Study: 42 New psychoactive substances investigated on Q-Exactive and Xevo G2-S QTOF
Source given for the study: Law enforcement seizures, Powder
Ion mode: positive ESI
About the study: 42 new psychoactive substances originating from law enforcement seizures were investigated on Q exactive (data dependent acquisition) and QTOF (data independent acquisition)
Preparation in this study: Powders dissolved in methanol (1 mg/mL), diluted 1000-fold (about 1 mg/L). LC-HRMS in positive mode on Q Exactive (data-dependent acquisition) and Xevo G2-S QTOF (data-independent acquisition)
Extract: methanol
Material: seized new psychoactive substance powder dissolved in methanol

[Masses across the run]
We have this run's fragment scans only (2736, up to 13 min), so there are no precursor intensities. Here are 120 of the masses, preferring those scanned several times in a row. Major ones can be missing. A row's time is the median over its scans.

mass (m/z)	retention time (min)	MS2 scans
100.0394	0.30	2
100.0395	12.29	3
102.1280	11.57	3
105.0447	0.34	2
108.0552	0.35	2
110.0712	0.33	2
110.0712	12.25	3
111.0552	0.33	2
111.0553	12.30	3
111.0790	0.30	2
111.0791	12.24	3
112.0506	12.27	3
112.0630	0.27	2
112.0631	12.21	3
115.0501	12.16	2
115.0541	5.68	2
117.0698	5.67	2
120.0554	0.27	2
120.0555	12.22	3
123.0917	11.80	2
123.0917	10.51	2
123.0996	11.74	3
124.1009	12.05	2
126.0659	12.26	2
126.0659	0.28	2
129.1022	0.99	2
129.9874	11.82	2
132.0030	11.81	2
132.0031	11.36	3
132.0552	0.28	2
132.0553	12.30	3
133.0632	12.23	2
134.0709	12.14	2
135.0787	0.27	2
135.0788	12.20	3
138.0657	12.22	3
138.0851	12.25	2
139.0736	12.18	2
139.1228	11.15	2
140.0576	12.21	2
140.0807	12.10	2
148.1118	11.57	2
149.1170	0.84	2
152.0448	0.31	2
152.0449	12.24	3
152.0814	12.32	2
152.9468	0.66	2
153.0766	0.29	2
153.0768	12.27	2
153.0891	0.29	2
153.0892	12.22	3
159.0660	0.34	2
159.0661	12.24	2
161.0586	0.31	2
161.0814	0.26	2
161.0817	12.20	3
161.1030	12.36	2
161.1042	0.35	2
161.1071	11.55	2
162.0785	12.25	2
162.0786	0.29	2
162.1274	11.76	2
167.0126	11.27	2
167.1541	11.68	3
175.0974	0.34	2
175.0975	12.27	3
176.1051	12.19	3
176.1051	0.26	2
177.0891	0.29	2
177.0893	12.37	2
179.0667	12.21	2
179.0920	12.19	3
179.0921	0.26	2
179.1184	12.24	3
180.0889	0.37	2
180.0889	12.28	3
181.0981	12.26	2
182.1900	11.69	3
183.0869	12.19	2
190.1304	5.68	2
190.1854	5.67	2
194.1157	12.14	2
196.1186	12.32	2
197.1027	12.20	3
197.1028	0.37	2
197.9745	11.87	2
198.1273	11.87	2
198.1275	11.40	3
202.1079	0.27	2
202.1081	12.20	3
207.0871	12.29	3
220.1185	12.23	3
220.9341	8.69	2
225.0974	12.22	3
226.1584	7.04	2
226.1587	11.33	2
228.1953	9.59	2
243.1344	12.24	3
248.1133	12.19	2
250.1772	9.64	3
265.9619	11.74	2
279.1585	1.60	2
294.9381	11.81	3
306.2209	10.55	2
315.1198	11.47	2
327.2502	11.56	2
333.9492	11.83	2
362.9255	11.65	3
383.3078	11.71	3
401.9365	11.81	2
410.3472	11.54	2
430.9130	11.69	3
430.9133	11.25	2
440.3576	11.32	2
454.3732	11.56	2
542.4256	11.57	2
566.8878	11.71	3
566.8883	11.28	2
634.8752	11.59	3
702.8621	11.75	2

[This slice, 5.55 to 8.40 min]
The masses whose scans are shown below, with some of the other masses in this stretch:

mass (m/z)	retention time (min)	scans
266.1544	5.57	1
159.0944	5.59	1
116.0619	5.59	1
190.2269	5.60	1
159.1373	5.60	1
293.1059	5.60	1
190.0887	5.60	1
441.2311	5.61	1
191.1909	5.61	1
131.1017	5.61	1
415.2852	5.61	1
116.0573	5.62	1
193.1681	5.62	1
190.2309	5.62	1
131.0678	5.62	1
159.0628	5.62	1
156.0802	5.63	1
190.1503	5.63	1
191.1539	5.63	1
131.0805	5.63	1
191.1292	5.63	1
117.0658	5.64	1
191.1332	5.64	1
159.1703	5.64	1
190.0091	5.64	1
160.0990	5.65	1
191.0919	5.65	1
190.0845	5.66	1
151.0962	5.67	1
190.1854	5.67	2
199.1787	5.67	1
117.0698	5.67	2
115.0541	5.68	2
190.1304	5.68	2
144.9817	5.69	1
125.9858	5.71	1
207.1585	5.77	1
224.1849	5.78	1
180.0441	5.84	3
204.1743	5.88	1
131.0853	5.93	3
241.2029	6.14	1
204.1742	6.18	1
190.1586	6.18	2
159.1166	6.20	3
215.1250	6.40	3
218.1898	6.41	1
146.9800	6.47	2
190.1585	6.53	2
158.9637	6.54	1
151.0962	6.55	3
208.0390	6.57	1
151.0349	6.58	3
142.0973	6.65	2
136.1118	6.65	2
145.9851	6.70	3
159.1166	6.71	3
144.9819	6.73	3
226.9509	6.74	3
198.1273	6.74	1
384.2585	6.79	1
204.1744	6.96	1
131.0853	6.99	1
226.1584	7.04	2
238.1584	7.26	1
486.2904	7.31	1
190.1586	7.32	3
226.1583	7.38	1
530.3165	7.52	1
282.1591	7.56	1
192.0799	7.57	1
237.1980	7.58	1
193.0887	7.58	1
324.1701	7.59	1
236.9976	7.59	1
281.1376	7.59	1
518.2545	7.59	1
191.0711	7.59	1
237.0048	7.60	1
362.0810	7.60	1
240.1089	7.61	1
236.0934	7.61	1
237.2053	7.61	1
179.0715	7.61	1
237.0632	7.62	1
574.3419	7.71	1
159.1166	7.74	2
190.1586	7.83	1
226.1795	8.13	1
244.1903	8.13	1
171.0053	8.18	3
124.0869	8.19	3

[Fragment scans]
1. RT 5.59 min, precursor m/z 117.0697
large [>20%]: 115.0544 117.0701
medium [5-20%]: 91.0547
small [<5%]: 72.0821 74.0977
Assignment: Composition C9H9+; not identified further.

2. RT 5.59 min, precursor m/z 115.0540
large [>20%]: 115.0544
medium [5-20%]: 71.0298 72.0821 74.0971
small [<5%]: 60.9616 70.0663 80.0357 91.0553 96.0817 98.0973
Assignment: Low-mass fragments fit 91.0553 C7H7+.

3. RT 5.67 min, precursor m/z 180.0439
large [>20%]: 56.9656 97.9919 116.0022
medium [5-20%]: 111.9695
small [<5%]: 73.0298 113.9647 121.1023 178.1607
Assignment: Likely calcium adduct ion: CaC6H10N3O+. (p = 0.62)

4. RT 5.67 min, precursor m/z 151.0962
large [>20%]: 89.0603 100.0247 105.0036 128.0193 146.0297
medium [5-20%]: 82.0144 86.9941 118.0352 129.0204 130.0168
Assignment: Composition C6H15O4+; not identified further. Some main peaks are unassigned, so the spectrum may be mixed.

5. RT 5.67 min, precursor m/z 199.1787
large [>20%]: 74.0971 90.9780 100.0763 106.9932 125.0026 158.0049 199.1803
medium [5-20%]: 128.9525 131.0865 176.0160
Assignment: Ion C11H23N2O+, likely [M+H]+ of C11H22N2O; structure open.

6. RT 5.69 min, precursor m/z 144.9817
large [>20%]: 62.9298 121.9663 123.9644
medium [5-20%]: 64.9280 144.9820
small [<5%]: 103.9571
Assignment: Likely inorganic or metal-containing ion. (p = 0.80)

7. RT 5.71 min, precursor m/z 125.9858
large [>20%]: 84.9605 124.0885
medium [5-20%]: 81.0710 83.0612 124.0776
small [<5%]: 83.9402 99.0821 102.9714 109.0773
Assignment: Unassigned.

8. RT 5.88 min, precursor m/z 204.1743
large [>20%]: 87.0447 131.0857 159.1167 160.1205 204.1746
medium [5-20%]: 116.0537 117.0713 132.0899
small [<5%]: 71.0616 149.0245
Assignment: Composition C14H22N+; not identified further. (p = 1.00).
Annotated peaks: 204.1746 = precursor | 159.1167 = C12H15+ loss of C2H7N | 131.0857 = C10H11+ loss of C4H11N | 117.0713 = C9H9+ loss of C5H13N

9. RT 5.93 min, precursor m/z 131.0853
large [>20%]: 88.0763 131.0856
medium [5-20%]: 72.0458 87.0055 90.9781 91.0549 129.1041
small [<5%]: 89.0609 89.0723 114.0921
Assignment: Low-mass fragments fit 91.0549 C7H7+.

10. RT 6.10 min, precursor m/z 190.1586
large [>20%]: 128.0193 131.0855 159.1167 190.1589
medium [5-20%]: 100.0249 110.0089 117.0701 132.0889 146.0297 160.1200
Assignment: Composition C13H20N+; not identified further. (p = 0.96).
Annotated peaks: 190.1589 = precursor | 159.1167 = C12H15+ loss of CH5N | 131.0855 = C10H11+ loss of C3H9N | 117.0701 = C9H9+ loss of C4H11N

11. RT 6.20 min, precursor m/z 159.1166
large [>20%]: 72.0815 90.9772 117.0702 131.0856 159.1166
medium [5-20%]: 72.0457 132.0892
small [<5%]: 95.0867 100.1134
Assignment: Ion formula probably C12H15+. (p = 0.62).
Annotated peaks: 159.1166 = precursor | 131.0856 = C10H11+ loss of C2H4 | 117.0702 = C9H9+ loss of C3H6

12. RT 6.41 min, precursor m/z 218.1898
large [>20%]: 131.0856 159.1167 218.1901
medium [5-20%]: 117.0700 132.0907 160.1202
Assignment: Composition C15H24N+; not identified further. (p = 0.99).
Annotated peaks: 218.1901 = precursor | 159.1167 = C12H15+ loss of C3H9N | 131.0856 = C10H11+ loss of C5H13N | 117.0700 = C9H9+ loss of C6H15N

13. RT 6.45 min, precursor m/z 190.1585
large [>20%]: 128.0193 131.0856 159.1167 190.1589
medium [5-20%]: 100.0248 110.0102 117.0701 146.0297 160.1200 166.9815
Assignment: Composition C13H20N+; not identified further. (p = 0.96).
Annotated peaks: 190.1589 = precursor | 159.1167 = C12H15+ loss of CH5N | 131.0856 = C10H11+ loss of C3H9N | 117.0701 = C9H9+ loss of C4H11N

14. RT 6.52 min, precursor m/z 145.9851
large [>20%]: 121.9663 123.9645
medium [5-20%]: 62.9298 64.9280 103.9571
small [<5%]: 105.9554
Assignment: Likely inorganic or metal-containing ion. (p = 0.80)

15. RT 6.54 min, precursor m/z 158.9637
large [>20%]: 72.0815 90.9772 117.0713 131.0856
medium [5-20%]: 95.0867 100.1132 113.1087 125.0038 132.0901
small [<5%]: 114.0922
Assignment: Unknown.

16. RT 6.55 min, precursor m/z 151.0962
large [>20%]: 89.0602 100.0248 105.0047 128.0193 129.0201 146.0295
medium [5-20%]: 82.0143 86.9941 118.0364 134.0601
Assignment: Composition C6H15O4+; not identified further. Some main peaks are unassigned, so the spectrum may be mixed.

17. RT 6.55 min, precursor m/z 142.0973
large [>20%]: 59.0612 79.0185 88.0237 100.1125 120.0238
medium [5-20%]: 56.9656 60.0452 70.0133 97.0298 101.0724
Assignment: Ion C6H12N3O+, likely [M+H]+ of C6H11N3O; structure open. Some main peaks are unassigned, so the spectrum may be mixed.

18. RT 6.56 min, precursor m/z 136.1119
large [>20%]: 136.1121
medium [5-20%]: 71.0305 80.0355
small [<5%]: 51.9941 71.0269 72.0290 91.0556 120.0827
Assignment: Composition C9H14N+; not identified further.

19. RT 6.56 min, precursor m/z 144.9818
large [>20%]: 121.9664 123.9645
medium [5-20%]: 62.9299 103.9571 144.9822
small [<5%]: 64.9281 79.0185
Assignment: Likely inorganic or metal-containing ion. (p = 0.80)

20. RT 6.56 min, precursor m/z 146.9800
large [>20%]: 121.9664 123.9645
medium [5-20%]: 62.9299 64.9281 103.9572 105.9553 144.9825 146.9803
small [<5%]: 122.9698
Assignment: Likely inorganic or metal-containing ion. (p = 0.80)

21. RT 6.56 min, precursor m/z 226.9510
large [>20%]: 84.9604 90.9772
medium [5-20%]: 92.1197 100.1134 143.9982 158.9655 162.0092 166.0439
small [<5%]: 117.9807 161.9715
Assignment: Likely salt cluster ion. (p = 0.80)

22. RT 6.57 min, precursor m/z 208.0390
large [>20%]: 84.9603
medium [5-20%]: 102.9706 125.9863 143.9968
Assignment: Likely calcium adduct ion: CaC7H10N3O2+. (p = 0.80)

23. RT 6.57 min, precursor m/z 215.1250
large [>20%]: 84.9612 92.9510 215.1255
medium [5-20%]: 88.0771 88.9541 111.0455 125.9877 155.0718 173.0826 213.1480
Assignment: Not annotated.

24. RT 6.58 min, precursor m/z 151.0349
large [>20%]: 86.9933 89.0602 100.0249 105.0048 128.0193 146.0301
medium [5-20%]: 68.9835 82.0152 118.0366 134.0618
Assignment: Likely magnesium adduct ion: MgC5H7N2O2+. (p = 0.79)

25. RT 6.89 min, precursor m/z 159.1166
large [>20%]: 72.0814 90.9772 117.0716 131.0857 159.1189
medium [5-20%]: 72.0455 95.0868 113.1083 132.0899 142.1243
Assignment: Ion formula probably C12H15+.

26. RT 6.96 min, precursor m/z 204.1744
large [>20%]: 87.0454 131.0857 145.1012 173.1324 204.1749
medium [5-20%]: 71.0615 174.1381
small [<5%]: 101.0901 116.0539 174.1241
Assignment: Composition C14H22N+; not identified further. (p = 0.97).
Annotated peaks: 204.1749 = precursor | 173.1324 = C13H17+ loss of CH5N | 145.1012 = C11H13+ loss of C3H9N | 131.0857 = C10H11+ loss of C4H11N

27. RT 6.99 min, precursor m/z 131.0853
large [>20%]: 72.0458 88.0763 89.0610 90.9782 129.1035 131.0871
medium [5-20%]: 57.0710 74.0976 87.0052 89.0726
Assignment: Low-mass fragments fit 57.0710 C4H9+.

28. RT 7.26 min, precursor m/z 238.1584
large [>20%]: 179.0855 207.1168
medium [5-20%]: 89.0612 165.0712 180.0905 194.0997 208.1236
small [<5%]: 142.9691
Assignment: Formula candidates: C17H20N+ 0.93. Top candidate: [M+H]+ of C17H19N. If C17H20N+: assigned product ions: 207.1168 C16H15+, 179.0855 C14H11+, 165.0712 C13H9+. Mass differences fit CH5N to 207.1168, C3H9N to 179.0855.

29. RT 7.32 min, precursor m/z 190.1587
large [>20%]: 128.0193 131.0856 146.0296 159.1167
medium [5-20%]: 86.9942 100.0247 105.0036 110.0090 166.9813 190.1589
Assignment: Composition C13H20N+; not identified further. Some main peaks are unassigned, so the spectrum may be mixed.

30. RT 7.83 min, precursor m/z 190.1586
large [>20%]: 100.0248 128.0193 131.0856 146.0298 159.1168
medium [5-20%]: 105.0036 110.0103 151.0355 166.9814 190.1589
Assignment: Composition C13H20N+; not identified further. Some main peaks are unassigned, so the spectrum may be mixed.

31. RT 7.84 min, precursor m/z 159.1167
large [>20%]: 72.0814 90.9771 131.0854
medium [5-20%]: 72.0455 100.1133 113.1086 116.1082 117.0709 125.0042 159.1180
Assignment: Ion formula probably C12H15+. Some main peaks are unassigned, so the spectrum may be mixed.

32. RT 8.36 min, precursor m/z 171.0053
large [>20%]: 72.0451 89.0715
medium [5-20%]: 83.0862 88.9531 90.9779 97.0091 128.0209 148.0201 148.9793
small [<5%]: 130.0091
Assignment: No confident match or formula.

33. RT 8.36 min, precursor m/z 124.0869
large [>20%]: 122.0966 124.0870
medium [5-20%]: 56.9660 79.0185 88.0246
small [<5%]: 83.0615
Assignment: Ion formula probably C6H10N3+.

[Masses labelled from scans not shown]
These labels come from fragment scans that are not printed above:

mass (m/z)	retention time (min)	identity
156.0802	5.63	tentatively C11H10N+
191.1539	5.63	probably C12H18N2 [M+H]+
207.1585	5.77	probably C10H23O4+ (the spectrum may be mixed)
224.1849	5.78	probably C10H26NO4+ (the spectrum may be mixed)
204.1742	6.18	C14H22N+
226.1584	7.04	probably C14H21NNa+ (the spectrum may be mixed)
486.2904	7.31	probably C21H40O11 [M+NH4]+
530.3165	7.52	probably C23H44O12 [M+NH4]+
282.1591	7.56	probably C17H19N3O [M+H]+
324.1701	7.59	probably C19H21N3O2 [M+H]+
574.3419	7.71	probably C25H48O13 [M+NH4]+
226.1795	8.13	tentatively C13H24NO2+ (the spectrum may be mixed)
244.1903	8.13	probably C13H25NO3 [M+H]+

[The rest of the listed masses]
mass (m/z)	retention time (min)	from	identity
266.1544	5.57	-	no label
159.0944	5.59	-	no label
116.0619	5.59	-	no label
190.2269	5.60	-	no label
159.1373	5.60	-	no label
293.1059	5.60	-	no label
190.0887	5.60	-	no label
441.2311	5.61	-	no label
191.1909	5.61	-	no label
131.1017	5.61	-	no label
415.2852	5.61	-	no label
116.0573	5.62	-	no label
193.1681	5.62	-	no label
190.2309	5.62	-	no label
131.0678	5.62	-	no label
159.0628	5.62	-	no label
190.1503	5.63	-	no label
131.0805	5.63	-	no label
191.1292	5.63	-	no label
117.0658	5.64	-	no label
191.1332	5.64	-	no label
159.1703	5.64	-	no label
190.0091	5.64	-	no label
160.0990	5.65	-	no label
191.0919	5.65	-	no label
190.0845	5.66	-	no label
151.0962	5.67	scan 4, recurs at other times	probably C6H15O4+ (the spectrum may be mixed) (perhaps background, or a peak's tail)
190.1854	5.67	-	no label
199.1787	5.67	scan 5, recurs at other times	probably C11H22N2O [M+H]+ (perhaps background, or a peak's tail)
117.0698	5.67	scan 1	probably C9H9+
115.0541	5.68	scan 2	no label
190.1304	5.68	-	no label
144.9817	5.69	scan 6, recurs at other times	probably an inorganic or metal-containing ion (perhaps background, or a peak's tail)
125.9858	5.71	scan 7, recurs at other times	no label (perhaps background, or a peak's tail)
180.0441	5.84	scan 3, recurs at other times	probably a calcium adduct ion (perhaps background, or a peak's tail)
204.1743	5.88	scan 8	C14H22N+
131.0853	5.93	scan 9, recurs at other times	no label (perhaps background, or a peak's tail)
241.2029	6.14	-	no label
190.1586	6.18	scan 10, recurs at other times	C13H20N+ (perhaps background, or a peak's tail)
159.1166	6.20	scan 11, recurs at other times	tentatively C12H15+ (perhaps background, or a peak's tail)
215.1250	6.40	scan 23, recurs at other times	no label (perhaps background, or a peak's tail)
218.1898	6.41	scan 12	C15H24N+
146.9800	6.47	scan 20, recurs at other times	probably an inorganic or metal-containing ion (perhaps background, or a peak's tail)
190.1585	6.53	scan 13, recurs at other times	C13H20N+ (perhaps background, or a peak's tail)
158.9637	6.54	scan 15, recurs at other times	no label (perhaps background, or a peak's tail)
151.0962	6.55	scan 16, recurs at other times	probably C6H15O4+ (the spectrum may be mixed) (perhaps background, or a peak's tail)
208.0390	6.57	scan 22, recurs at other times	probably a calcium adduct ion (perhaps background, or a peak's tail)
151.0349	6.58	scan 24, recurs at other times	probably a magnesium adduct ion (perhaps background, or a peak's tail)
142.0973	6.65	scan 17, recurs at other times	probably C6H11N3O [M+H]+ (the spectrum may be mixed) (perhaps background, or a peak's tail)
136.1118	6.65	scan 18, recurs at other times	probably C9H14N+ (perhaps background, or a peak's tail)
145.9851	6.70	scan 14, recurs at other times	probably an inorganic or metal-containing ion (perhaps background, or a peak's tail)
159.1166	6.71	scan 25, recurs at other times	tentatively C12H15+ (perhaps background, or a peak's tail)
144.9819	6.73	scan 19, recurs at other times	probably an inorganic or metal-containing ion (perhaps background, or a peak's tail)
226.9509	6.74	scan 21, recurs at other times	probably a salt cluster ion (perhaps background, or a peak's tail)
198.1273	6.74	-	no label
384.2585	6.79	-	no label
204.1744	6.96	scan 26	C14H22N+
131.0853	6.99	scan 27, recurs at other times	no label (perhaps background, or a peak's tail)
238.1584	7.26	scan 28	no label
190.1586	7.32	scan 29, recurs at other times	probably C13H20N+ (the spectrum may be mixed) (perhaps background, or a peak's tail)
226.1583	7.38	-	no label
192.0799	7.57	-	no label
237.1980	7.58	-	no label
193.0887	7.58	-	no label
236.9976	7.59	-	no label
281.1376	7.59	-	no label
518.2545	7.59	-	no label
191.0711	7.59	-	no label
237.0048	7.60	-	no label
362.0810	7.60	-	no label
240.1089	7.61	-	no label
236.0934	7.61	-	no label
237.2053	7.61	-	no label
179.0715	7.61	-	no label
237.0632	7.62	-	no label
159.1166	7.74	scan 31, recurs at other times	tentatively C12H15+ (the spectrum may be mixed) (perhaps background, or a peak's tail)
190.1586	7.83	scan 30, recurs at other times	probably C13H20N+ (the spectrum may be mixed) (perhaps background, or a peak's tail)
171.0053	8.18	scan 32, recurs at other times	no label (perhaps background, or a peak's tail)
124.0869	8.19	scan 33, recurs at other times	tentatively C6H10N3+ (perhaps background, or a peak's tail)